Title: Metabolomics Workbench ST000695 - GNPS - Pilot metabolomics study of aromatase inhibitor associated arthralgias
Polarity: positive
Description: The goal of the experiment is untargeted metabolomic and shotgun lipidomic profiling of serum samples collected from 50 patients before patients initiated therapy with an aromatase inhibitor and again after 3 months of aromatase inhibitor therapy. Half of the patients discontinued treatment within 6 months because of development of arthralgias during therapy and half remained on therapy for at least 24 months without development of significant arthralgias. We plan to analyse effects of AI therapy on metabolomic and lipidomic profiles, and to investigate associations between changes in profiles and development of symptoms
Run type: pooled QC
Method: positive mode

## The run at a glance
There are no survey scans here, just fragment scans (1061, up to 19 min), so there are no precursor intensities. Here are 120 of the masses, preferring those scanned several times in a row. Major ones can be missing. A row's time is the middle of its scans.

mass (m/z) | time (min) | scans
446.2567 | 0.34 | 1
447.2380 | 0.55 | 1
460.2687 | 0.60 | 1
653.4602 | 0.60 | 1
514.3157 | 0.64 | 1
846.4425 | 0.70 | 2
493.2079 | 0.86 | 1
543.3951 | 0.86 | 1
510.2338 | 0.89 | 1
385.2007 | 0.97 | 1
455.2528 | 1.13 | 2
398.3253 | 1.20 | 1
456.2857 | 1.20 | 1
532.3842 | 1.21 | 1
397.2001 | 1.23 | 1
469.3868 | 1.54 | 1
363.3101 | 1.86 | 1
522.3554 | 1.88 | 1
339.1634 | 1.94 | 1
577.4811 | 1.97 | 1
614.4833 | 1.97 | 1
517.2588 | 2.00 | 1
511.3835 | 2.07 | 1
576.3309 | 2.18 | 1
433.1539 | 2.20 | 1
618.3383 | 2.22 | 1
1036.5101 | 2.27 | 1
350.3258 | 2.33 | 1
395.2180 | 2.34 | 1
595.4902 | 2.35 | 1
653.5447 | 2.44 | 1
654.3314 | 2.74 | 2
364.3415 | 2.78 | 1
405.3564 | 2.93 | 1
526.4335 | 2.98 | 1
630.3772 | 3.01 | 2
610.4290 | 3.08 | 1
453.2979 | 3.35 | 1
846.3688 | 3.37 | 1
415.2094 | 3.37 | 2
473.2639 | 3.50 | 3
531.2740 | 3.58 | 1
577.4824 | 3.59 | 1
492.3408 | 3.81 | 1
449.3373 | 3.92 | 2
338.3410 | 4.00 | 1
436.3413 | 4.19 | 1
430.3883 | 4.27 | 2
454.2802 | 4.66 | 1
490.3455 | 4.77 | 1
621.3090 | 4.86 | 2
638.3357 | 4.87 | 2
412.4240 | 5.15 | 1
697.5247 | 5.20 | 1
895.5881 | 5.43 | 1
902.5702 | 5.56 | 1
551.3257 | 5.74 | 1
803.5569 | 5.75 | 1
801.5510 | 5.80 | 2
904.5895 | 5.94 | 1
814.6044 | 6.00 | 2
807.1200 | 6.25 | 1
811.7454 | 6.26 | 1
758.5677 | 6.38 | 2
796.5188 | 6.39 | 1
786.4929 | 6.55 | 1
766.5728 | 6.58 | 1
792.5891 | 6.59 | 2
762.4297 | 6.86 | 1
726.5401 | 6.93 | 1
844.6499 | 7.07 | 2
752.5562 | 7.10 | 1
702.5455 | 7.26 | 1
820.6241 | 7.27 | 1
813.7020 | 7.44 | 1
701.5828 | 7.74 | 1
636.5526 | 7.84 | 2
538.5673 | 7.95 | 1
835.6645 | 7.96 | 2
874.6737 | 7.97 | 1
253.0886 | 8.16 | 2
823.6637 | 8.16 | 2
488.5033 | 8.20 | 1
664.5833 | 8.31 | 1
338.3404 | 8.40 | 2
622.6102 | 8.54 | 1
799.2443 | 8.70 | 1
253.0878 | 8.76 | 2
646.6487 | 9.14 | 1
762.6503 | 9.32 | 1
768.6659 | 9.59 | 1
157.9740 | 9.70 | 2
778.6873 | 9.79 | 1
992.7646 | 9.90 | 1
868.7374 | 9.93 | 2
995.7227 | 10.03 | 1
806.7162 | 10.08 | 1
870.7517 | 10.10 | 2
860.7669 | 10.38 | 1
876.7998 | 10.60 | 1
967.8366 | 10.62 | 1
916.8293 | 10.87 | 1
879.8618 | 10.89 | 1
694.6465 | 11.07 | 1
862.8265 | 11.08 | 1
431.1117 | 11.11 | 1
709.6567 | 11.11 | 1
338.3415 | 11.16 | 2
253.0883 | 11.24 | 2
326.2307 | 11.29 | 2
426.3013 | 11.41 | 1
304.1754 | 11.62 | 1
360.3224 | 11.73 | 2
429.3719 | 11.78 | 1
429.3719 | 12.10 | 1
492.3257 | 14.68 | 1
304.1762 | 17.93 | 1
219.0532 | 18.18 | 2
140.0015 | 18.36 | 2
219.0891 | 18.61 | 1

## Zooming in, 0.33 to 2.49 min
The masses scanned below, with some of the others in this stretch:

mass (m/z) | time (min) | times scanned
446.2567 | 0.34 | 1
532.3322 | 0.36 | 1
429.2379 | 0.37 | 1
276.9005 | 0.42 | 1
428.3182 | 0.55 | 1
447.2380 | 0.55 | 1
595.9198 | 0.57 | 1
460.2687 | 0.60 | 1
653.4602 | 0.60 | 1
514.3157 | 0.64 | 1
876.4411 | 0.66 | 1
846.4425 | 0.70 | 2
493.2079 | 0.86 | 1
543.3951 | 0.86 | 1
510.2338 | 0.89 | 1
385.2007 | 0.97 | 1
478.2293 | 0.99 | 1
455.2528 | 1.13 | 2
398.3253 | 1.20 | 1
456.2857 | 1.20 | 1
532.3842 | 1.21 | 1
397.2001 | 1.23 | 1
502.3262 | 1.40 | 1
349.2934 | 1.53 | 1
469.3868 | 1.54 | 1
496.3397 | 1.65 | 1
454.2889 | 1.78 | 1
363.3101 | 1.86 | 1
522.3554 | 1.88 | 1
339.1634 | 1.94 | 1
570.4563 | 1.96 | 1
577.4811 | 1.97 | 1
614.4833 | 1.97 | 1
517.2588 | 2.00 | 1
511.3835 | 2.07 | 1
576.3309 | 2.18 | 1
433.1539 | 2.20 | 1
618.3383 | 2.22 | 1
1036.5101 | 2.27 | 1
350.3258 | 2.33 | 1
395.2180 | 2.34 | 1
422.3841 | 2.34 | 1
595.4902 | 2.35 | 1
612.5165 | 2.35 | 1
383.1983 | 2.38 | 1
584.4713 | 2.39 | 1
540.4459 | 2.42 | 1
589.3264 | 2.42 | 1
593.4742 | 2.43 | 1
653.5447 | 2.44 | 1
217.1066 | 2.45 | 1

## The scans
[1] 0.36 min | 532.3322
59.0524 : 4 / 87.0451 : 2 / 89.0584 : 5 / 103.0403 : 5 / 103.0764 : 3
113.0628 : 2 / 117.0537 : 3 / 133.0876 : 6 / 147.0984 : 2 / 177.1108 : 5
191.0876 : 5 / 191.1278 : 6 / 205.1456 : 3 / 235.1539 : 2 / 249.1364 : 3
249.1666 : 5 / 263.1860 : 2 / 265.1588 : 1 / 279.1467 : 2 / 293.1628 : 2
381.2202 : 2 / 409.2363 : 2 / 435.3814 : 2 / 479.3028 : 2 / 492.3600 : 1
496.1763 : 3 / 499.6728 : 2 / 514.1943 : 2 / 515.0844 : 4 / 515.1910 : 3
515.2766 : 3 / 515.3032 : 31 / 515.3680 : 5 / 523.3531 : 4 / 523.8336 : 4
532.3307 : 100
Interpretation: Small ions: 117.0537 C5H9O3+, 103.0764 C5H11O2+, 87.0451 C4H7O2+.

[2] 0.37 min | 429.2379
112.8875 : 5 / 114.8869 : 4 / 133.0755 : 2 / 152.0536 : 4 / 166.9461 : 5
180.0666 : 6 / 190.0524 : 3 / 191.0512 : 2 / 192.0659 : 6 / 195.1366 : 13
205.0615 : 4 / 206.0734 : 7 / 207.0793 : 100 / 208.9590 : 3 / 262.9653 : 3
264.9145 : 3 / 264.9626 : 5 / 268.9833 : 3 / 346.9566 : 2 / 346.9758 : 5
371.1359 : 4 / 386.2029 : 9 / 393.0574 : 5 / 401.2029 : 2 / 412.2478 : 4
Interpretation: Tentative composition C24H33N2O5+. Estimated probability 0.55.
Peaks:
  180.0666 C9H10NO3+
  192.0659 C10H10NO3+
  195.1366 C12H19O2+
  207.0793 C15H11O+

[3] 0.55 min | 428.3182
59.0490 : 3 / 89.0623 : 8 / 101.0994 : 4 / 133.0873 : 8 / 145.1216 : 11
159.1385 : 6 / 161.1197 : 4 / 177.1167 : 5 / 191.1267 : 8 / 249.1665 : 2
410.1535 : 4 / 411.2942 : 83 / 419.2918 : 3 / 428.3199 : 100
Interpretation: [M+NH4]+ of C20H42O8; best candidate, uncertain: CCCCOCCOCCOCCOCCOCCOCCOCCOCC. Estimated probability 0.52.
Peaks:
  59.0490 C3H7O+
  145.1216 C8H17O2+
  159.1385 C9H19O2+
  191.1267 C9H19O4+
  411.2942 C20H43O8+ (loss of NH3)
  428.3199 precursor
Ranked candidates for C20H42O8 [M+NH4]+:
  CCCCOCCOCCOCCOCCOCCOCCOCCOCC, p=0.52
  something else, p=0.48

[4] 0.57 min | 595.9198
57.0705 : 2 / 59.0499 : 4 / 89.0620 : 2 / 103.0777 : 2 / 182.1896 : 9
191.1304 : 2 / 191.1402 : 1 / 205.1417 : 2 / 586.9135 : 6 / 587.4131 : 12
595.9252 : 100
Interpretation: Small ions: 59.0499 C3H7O+, 57.0705 C4H9+.

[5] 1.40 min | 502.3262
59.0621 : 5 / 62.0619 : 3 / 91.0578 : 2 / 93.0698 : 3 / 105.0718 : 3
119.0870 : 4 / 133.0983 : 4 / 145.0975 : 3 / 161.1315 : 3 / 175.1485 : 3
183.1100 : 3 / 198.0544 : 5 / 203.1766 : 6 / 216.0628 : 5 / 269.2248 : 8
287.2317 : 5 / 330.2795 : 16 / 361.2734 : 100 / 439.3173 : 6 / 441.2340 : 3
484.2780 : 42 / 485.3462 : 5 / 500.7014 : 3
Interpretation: Tentative composition C26H49NO6P+. Another ion of the same compound would help confirm this. Estimated probability 0.70.
Peaks:
  198.0544 C12H8NO2+
  216.0628 C5H15NO6P+
  269.2248 C20H29+
  330.2795 C22H36NO+
  361.2734 C23H37O3+

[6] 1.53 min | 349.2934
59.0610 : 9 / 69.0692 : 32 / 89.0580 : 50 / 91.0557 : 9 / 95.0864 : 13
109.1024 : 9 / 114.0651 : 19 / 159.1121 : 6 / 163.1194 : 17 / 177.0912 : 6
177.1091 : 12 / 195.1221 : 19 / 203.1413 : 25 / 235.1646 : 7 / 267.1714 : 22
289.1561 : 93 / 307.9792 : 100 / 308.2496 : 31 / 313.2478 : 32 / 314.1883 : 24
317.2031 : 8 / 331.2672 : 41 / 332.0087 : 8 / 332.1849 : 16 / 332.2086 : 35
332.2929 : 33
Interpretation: Small ions: 114.0651 C4H8N3O+, 95.0864 C7H11+, 69.0692 C5H9+, 59.0610 C2H7N2+.

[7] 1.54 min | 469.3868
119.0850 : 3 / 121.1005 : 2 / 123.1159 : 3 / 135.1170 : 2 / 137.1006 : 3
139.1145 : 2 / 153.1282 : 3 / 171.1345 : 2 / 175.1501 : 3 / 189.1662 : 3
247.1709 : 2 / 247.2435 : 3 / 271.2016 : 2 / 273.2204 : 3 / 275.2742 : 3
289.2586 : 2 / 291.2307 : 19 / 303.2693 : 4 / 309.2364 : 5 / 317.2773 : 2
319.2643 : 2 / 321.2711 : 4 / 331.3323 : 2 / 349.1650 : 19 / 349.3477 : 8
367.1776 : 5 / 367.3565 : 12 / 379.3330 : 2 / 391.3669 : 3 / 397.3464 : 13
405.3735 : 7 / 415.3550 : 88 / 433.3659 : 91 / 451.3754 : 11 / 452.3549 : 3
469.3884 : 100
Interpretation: Ion C28H53O5+, likely [M+H]+ of C28H52O5; structure open. Estimated probability 0.86.
Peaks:
  349.3477 C24H45O+
  367.3565 C24H47O2+
  397.3464 C28H45O+
  405.3735 C27H49O2+ (loss of CH2O2 + H2O)
  415.3550 C28H47O2+ (loss of 3 H2O)
  433.3659 C28H49O3+ (loss of 2 H2O)
  451.3754 C28H51O4+ (loss of H2O)
  469.3884 precursor

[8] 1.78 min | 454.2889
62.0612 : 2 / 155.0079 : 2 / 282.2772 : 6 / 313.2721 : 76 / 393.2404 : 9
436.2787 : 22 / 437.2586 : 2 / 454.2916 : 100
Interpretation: The ion is C21H45NO7P+. Estimated probability 1.00. Likely class: Glycerophospholipids.
Peaks:
  282.2772 C18H36NO+
  313.2721 C19H37O3+
  393.2404 C19H38O6P+ (loss of C2H7NO)
  454.2916 precursor

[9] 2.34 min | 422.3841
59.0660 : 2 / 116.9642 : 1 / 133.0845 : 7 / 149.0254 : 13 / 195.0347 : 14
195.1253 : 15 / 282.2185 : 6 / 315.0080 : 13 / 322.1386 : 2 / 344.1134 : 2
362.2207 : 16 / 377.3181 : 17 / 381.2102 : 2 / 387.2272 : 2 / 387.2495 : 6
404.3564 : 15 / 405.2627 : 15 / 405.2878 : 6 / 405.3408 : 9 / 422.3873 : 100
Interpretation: Tentative composition C23H52NO5+. This scan alone may not settle the call.

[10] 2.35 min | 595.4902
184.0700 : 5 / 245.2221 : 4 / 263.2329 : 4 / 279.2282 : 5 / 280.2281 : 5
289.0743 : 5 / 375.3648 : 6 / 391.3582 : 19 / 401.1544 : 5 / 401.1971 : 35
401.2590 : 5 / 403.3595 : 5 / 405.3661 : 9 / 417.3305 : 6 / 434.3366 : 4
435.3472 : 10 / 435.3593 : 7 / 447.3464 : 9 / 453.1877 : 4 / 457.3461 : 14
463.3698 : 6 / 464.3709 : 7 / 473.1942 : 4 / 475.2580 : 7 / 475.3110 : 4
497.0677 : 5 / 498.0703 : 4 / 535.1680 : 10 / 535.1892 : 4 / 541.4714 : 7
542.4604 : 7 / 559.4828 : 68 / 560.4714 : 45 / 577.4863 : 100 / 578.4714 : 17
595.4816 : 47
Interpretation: The ion is C36H67O6+. This scan alone may not settle the call.

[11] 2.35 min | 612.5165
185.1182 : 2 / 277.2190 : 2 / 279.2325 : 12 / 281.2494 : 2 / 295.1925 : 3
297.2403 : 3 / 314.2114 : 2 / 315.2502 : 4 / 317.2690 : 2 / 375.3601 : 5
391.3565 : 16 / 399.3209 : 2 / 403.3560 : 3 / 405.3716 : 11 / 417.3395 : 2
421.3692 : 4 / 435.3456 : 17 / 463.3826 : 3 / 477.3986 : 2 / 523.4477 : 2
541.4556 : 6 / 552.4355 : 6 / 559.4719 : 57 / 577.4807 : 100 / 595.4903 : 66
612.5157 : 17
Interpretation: Ion C36H70NO6+, likely [M+NH4]+ of C36H66O6; structure open. Estimated probability 0.86.
Peaks:
  279.2325 C18H31O2+
  375.3601 C26H47O+
  391.3565 C26H47O2+
  405.3716 C27H49O2+
  559.4719 C36H63O4+ (loss of 2 H2O + NH3)
  577.4807 C36H65O5+ (loss of H2O + NH3)
  595.4903 C36H67O6+ (loss of NH3)
  612.5157 precursor

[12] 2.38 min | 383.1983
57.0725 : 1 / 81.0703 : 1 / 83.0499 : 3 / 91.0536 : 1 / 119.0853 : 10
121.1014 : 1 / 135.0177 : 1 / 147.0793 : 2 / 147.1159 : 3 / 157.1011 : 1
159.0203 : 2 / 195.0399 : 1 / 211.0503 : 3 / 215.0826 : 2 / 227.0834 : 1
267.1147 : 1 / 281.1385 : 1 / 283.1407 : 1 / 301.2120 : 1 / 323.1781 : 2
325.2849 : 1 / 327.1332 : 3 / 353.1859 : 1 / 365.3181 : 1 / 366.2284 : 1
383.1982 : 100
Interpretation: Precursor loses C2H4O2 to 323.1781. Small ions: 157.1011 C12H13+, 121.1014 C9H13+, 119.0853 C9H11+, 91.0536 C7H7+, 83.0499 C5H7O+, 81.0703 C6H9+.

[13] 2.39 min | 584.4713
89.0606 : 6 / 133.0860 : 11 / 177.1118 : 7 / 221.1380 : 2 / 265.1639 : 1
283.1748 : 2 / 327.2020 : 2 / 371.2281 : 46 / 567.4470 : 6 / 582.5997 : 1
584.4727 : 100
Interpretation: Ion C30H66NO9+, likely [M+NH4]+ of C30H62O9; structure open. Estimated probability 0.81.
Peaks:
  89.0606 C4H9O2+
  133.0860 C6H13O3+
  177.1118 C8H17O4+
  327.2020 C14H31O8+
  371.2281 C16H35O9+
  567.4470 C30H63O9+ (loss of NH3)
  584.4727 precursor
Ranked candidates for C30H62O9 [M+NH4]+:
  CCCCCCCCCCCCCCOCCOCCOCCOCCOCCOCCOCCOCCO, p=0.43
  CCCCCCCCCCCCC(C)OCCOCCOCCOCCOCCOCCOCCOCCO (in silico), p=0.05
  something else, p=0.52

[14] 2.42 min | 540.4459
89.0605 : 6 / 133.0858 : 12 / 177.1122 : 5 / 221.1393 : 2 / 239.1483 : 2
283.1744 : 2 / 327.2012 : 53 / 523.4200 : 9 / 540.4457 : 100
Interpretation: Ion C28H62NO8+, likely [M+NH4]+ of C28H58O8; structure open. Estimated probability 0.87.
Peaks:
  327.2012 C14H31O8+
  523.4200 C28H59O8+ (loss of NH3)
  540.4457 precursor
Ranked candidates for C28H58O8 [M+NH4]+:
  CCCCCCCCCCCCCCOCCOCCOCCOCCOCCOCCOCCO, p=0.26
  CCCCCCCCCCCCC(C)OCCOCCOCCOCCOCCOCCOCCO (in silico), p=0.06
  something else, p=0.68

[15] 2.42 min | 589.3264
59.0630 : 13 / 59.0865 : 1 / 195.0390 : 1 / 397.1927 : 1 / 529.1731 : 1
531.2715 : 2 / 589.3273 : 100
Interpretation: Tentative composition C35H45N2O6+. Another ion of the same compound would help confirm this.

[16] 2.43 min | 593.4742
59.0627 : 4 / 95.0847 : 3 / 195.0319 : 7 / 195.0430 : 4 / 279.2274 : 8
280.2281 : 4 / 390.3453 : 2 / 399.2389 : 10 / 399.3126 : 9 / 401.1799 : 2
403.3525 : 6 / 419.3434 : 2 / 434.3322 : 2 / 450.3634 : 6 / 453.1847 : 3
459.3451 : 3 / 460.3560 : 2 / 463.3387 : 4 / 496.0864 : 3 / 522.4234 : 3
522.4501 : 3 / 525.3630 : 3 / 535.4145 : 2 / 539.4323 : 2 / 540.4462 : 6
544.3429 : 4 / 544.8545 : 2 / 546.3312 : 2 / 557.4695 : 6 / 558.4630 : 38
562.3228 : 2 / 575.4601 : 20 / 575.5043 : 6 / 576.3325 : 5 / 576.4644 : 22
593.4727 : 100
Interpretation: Tentative composition C36H65O6+. This scan alone may not settle the call.

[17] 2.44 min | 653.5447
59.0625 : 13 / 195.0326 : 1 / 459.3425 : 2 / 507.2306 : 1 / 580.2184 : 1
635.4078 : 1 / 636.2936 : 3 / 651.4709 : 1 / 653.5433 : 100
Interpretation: Tentative composition C38H73N2O6+. Another ion of the same compound would help confirm this.

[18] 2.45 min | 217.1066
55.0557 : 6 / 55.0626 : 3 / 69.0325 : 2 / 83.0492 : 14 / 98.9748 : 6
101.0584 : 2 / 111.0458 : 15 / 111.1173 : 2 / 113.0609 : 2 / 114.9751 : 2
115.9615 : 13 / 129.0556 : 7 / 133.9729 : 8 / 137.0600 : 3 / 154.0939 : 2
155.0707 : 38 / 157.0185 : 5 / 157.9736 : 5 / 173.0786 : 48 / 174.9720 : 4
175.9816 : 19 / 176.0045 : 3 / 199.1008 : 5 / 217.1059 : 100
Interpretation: The ion is C10H17O5+.

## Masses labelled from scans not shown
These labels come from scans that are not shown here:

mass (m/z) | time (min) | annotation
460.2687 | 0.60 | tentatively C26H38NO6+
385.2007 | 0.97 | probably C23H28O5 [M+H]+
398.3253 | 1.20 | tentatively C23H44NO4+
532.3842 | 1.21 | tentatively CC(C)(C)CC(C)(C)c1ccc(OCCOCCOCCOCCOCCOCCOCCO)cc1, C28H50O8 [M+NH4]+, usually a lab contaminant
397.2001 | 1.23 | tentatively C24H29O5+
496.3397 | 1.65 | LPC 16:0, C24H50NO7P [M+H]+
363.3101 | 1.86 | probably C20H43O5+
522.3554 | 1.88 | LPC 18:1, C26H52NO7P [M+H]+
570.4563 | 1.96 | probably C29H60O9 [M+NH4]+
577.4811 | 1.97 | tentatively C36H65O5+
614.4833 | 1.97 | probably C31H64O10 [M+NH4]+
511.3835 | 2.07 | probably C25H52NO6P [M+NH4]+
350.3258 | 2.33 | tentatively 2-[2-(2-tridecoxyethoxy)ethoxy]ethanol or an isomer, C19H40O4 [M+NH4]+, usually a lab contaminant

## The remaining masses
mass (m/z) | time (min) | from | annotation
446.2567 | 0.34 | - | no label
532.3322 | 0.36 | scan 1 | no label
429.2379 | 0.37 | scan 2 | tentatively C24H33N2O5+
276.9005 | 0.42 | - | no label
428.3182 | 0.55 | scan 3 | tentatively CCCCOCCOCCOCCOCCOCCOCCOCCOCC, C20H42O8 [M+NH4]+, usually a lab contaminant
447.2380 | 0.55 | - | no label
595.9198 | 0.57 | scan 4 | no label
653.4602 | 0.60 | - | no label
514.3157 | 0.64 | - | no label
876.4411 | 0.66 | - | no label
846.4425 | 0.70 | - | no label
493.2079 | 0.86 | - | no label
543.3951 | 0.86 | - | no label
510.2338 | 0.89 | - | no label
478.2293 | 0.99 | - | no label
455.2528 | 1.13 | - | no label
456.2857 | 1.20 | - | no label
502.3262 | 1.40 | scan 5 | tentatively C26H49NO6P+
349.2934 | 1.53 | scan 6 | no label
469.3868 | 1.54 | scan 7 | probably C28H52O5 [M+H]+
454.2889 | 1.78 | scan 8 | C21H45NO7P+
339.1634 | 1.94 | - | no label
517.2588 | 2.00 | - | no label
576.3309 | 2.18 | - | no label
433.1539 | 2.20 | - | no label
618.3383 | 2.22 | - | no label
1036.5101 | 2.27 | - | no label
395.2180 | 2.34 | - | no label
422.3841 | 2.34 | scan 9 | tentatively C23H52NO5+
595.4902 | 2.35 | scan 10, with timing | probably [M+H]+ of the molecule that gives 612.5165 (C36H66O6)
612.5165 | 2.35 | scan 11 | probably C36H66O6 [M+NH4]+
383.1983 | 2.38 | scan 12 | no label
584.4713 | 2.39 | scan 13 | probably C30H62O9 [M+NH4]+, in a PEG-type series, so probably a contaminant
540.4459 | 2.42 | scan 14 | probably C28H58O8 [M+NH4]+, in a PEG-type series, so probably a contaminant
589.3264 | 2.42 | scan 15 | tentatively C35H45N2O6+
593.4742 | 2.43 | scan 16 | tentatively C36H65O6+
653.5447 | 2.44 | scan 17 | tentatively C38H73N2O6+
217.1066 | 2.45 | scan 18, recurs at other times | probably C10H17O5+ (perhaps background, or a peak's tail)

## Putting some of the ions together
- At 2.35 min, 2 masses probably come from one molecule, C36H66O6: 612.5165 [M+NH4]+ and 595.4902 [M+H]+.